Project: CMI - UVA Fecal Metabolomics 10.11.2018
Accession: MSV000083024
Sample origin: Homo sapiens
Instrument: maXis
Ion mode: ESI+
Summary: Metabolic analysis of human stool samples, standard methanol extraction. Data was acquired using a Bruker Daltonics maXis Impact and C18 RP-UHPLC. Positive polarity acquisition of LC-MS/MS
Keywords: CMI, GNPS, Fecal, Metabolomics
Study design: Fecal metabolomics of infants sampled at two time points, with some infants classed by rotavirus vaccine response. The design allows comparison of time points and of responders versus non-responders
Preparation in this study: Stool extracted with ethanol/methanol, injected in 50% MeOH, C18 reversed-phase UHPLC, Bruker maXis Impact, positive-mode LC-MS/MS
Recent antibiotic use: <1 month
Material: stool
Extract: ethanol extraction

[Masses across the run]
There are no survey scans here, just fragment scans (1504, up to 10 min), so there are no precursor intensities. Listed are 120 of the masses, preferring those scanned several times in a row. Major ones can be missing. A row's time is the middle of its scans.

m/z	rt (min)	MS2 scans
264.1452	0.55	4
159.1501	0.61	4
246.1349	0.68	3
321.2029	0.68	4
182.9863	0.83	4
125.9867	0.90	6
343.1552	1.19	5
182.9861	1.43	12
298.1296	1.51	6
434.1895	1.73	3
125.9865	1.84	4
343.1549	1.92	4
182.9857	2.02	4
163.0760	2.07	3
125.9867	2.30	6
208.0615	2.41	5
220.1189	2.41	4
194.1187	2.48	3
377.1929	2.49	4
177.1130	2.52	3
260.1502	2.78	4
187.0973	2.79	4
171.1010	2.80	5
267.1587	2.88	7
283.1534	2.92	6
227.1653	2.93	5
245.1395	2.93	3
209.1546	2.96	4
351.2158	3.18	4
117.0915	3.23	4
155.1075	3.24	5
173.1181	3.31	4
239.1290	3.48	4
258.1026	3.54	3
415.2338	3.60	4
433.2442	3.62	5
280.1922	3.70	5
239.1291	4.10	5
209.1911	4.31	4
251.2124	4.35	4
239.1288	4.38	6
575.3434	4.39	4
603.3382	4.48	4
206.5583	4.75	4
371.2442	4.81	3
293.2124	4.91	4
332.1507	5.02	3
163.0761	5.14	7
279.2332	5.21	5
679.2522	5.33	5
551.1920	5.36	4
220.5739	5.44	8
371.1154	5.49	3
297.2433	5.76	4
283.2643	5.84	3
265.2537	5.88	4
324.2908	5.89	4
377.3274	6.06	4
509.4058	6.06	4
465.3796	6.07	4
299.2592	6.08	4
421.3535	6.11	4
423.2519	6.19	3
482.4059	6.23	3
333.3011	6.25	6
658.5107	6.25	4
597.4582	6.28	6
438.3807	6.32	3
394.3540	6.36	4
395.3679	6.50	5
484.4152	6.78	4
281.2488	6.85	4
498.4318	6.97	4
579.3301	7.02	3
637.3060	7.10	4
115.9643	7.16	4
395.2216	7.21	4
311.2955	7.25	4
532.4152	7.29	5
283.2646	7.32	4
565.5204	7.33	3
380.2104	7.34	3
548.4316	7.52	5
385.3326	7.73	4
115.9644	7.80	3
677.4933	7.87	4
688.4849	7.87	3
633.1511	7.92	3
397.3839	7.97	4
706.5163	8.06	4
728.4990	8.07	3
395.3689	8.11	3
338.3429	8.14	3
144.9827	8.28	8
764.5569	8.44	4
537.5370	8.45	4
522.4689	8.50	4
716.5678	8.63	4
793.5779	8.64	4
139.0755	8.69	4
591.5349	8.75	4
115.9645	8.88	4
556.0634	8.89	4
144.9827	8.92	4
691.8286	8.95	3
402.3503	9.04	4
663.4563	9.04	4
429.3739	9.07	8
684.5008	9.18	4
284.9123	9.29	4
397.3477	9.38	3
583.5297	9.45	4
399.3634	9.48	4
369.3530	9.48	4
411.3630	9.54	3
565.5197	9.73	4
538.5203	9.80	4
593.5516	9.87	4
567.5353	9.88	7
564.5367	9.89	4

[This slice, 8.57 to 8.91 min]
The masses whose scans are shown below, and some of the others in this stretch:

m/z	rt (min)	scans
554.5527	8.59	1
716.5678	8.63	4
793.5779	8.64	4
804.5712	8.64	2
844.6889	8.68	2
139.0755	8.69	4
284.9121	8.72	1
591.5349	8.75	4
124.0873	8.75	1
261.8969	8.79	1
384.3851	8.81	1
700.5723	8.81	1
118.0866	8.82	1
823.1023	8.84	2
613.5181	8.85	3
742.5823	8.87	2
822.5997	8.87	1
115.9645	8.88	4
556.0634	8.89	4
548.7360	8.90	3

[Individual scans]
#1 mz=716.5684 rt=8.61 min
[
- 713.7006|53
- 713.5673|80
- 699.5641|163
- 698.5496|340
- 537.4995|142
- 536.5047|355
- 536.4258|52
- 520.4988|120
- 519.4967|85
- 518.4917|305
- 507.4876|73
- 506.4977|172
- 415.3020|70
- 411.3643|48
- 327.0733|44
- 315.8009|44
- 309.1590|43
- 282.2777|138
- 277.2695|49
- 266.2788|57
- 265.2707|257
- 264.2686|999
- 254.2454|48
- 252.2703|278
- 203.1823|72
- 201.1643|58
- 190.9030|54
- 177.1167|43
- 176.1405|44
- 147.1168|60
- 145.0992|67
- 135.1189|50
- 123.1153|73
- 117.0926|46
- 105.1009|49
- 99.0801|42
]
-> Likely formula C40H77NO9 ([M+H]+, ion C40H78NO9+). Class: Sphingolipids.
Annotated peaks:
- 99.0801: C6H11O+
- 147.1168: C11H15+
- 201.1643: C15H21+
- 252.2703: C17H34N+
- 264.2686: C18H34N+
- 506.4977: C33H64NO2+
- 518.4917: C34H64NO2+ (loss of C6H14O7)
- 520.4988: C38H64+•
- 536.5047: C34H66NO3+ (loss of C6H12O6)

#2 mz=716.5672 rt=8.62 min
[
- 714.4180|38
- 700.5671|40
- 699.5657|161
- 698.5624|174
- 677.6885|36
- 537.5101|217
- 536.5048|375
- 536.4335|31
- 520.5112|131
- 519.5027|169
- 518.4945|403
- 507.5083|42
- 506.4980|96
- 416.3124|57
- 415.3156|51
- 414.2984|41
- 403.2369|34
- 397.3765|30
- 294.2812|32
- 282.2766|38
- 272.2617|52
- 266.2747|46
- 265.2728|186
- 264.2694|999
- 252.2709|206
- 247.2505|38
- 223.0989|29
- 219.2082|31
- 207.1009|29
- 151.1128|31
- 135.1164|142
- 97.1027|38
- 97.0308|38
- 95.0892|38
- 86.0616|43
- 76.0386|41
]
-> Likely formula C40H77NO9 ([M+H]+, ion C40H78NO9+). Class: Sphingolipids.
Annotated peaks:
- 76.0386: C2H6NO2+
- 135.1164: C10H15+
- 252.2709: C17H34N+
- 264.2694: C18H34N+
- 518.4945: C34H64NO2+ (loss of C6H14O7)
- 520.5112: C34H66NO2+ (loss of C6H12O7)
- 536.5048: C34H66NO3+ (loss of C6H12O6)
- 698.5624: C40H76NO8+ (loss of H2O)

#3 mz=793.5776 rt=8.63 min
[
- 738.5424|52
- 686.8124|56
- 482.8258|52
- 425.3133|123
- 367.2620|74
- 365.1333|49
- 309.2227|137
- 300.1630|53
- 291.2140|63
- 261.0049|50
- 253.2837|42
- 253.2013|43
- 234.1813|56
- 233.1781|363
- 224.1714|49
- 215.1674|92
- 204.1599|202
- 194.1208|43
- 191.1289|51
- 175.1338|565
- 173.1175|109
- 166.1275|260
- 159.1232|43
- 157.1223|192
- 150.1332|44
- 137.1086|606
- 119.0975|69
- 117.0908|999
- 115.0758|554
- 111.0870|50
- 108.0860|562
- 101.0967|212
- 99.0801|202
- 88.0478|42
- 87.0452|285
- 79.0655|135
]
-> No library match. Formula: undetermined. Fragments with one fitting formula: 137.1086 C8H13N2+, 101.0967 C6H13O+, 87.0452 C4H7O2+.

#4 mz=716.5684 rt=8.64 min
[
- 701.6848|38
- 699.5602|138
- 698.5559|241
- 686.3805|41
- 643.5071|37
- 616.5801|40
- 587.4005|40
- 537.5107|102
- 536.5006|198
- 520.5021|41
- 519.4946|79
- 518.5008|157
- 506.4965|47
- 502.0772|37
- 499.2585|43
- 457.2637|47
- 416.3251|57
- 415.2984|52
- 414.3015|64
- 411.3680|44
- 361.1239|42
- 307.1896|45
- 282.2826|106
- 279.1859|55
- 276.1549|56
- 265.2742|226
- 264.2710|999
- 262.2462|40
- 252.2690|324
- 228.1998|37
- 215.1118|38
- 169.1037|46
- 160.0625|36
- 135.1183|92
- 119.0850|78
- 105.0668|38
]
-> Likely formula C40H77NO9 ([M+H]+, ion C40H78NO9+). Class: Sphingolipids. A better scan would help confirm this.
Annotated peaks:
- 119.0850: C9H11+
- 252.2690: C17H34N+
- 264.2710: C18H34N+
- 307.1896: C18H27O4+
- 506.4965: C33H64NO2+
- 519.4946: C38H63+
- 698.5559: C40H76NO8+ (loss of H2O)

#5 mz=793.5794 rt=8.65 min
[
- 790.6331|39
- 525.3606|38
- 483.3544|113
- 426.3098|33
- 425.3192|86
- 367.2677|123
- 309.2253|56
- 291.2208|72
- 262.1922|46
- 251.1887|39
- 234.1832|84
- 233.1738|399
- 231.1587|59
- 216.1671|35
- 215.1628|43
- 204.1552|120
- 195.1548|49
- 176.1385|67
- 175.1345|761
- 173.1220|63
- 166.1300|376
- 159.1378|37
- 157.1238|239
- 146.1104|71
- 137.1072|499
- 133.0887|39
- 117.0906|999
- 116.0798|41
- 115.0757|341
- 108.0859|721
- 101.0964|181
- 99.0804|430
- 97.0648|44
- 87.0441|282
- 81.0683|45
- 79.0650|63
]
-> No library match. Formula: undetermined. Fragments with one fitting formula: 137.1072 C8H13N2+, 87.0441 C4H7O2+.

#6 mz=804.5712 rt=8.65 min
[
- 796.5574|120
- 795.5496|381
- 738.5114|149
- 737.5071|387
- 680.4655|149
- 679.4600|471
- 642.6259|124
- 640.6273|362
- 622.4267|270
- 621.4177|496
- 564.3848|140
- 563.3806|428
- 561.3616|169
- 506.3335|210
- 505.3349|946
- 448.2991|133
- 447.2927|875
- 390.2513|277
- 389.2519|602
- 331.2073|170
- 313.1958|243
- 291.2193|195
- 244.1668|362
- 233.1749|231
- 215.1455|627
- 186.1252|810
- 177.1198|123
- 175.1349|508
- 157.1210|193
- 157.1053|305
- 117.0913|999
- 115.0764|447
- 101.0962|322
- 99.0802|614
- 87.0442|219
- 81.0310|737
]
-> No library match. Formula: undetermined. Fragments with one fitting formula: 115.0764 C6H11O2+, 87.0442 C4H7O2+.

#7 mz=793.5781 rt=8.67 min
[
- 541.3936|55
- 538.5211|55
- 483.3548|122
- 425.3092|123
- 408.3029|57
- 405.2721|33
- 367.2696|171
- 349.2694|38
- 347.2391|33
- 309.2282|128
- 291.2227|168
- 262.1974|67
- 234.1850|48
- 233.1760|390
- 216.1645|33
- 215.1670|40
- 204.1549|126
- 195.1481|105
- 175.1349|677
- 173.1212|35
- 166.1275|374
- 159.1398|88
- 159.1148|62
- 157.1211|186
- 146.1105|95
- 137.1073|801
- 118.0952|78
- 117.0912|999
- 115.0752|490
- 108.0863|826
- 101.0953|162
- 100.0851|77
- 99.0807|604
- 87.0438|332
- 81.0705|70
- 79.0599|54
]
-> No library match. Formula: undetermined. Fragments with one fitting formula: 137.1073 C8H13N2+, 87.0438 C4H7O2+, 81.0705 C6H9+.

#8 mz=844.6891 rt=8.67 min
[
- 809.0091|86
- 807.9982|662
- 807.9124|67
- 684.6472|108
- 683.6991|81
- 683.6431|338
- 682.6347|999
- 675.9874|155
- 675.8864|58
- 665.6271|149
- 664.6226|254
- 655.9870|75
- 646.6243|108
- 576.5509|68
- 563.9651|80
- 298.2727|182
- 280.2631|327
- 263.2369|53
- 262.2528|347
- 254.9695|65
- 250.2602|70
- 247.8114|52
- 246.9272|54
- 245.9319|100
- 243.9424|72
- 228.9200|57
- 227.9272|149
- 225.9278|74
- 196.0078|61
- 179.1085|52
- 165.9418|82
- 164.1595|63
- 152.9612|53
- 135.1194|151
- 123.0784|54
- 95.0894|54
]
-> Likely formula C48H93NO10 ([M+H]+, ion C48H94NO10+).
Annotated peaks:
- 262.2528: C18H32N+
- 263.2369: C18H31O+
- 280.2631: C18H34NO+
- 298.2727: C18H36NO2+
- 664.6226: C42H82NO4+ (loss of C6H12O6)
- 665.6271: C46H81O2+
- 682.6347: C42H84NO5+ (loss of C6H10O5)

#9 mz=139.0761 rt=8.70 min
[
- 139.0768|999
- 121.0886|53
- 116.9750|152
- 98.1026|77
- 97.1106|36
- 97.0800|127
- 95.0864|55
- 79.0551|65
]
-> Tentative composition C8H11O2+.

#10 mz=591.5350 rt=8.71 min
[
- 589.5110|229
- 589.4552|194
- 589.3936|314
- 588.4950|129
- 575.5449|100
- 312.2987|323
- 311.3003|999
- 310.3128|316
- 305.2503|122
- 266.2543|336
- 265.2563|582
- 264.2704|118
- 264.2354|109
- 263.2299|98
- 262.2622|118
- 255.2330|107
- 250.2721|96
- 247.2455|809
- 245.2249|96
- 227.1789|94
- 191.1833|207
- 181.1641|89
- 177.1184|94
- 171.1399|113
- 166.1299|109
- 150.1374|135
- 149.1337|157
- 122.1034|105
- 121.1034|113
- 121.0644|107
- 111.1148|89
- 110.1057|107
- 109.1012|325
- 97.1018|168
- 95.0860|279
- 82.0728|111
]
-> Tentative composition C38H71O4+. Much of the strong signal is not assigned to this ion.

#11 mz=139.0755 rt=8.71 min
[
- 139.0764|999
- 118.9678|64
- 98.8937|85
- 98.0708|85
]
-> Likely formula C8H10O2 ([M+H]+, ion C8H11O2+).

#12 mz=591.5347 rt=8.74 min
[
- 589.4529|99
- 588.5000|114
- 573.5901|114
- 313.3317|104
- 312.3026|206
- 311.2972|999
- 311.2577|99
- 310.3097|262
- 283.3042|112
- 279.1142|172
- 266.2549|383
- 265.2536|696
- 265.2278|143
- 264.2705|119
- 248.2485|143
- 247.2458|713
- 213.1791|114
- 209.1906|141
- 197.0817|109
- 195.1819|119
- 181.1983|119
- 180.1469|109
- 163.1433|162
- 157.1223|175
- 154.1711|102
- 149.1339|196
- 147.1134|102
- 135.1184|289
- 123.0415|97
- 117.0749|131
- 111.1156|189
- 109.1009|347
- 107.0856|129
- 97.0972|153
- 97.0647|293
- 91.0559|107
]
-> Tentative composition C38H71O4+.

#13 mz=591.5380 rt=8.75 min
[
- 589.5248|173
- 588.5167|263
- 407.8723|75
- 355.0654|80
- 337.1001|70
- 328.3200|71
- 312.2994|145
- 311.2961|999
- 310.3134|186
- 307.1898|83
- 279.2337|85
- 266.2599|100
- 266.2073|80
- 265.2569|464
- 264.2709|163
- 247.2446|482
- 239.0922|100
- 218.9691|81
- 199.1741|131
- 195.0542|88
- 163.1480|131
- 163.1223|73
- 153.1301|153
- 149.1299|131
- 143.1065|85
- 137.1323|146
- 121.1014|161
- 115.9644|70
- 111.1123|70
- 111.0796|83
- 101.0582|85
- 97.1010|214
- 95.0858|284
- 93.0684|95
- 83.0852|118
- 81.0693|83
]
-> Composition C38H71O4+; not identified further.

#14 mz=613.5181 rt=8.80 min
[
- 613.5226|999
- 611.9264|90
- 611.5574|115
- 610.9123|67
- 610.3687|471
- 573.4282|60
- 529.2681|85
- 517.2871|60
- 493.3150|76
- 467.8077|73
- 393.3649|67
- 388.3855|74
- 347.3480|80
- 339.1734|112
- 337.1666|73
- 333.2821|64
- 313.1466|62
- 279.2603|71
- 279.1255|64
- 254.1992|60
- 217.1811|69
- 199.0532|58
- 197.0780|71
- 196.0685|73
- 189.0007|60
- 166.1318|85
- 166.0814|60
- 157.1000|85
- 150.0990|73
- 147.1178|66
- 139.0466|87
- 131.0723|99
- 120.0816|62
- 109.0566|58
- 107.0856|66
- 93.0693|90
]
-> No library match. Formula: undetermined. Fragments with one fitting formula: 147.1178 C11H15+, 120.0816 C8H10N+, 107.0856 C8H11+.

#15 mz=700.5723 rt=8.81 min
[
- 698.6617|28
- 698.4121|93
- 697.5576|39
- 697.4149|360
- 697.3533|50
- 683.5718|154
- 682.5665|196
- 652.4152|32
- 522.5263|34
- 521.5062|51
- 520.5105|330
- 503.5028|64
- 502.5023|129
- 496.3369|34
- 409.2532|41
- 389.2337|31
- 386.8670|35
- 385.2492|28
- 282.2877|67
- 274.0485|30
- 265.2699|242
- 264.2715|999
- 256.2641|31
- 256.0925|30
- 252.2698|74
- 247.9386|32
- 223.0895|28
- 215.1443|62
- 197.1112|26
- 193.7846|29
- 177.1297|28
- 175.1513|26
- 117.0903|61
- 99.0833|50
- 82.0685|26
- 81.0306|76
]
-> Fragments are those of a hexosylceramide. Mass fits HexCer 18:1;O2/16:0, C40H77NO8, as [M+H]+. Double-bond positions are not determined.
Annotated peaks:
- 117.0903: C6H13O2+
- 215.1443: C15H19O+
- 252.2698: C17H34N+
- 502.5023: C34H64NO+ (loss of C6H14O7)
- 520.5105: C34H66NO2+ (loss of C6H12O6)
- 521.5062: C38H65+
- 682.5665: C40H76NO7+ (loss of H2O)

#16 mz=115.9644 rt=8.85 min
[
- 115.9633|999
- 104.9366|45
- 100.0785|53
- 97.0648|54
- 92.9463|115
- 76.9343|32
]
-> Reads as inorganic or metal-containing ion. A better scan would help confirm this.

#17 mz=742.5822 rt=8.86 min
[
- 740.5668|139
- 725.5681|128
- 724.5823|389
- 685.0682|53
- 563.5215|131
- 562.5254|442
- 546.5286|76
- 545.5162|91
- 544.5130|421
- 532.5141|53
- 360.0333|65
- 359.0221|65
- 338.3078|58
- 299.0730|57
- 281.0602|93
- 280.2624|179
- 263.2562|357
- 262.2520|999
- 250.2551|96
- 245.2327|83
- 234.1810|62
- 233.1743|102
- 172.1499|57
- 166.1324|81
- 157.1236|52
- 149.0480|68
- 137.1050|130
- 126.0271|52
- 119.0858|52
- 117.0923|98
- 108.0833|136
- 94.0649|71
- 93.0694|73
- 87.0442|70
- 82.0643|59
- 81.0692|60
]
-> Likely formula C42H79NO9 ([M+H]+, ion C42H80NO9+). Class: Sphingolipids.
Annotated peaks:
- 81.0692: C6H9+
- 82.0643: C5H8N+
- 87.0442: C4H7O2+
- 93.0694: C7H9+
- 94.0649: C6H8N+
- 117.0923: C6H13O2+
- 119.0858: C9H11+
- 157.1236: C9H17O2+
- 233.1743: C12H25O4+
- 250.2551: C17H32N+
- 262.2520: C18H32N+
- 280.2624: C18H34NO+
- 338.3078: C21H40NO2+
- 544.5130: C36H66NO2+ (loss of C6H14O7)
- 546.5286: C36H68NO2+ (loss of C6H12O7)
- 563.5215: C40H67O+

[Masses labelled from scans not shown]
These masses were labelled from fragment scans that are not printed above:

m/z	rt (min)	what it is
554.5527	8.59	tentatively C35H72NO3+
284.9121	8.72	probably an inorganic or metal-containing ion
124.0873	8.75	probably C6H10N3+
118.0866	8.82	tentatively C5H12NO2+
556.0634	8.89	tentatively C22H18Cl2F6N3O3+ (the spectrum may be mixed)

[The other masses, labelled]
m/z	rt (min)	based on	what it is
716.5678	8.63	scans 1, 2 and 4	probably C40H77NO9 [M+H]+
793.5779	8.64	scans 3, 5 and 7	unknown
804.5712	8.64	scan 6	unknown
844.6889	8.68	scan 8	probably C48H93NO10 [M+H]+
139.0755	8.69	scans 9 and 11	probably C8H10O2 [M+H]+
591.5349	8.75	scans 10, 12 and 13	tentatively C38H71O4+ (the spectrum may be mixed)
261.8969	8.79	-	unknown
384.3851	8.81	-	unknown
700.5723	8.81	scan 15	HexCer 18:1;O2/16:0, C40H77NO8 [M+H]+
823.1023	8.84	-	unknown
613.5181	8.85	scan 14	unknown
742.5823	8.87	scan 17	probably C42H79NO9 [M+H]+
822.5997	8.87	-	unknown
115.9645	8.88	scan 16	probably an inorganic or metal-containing ion
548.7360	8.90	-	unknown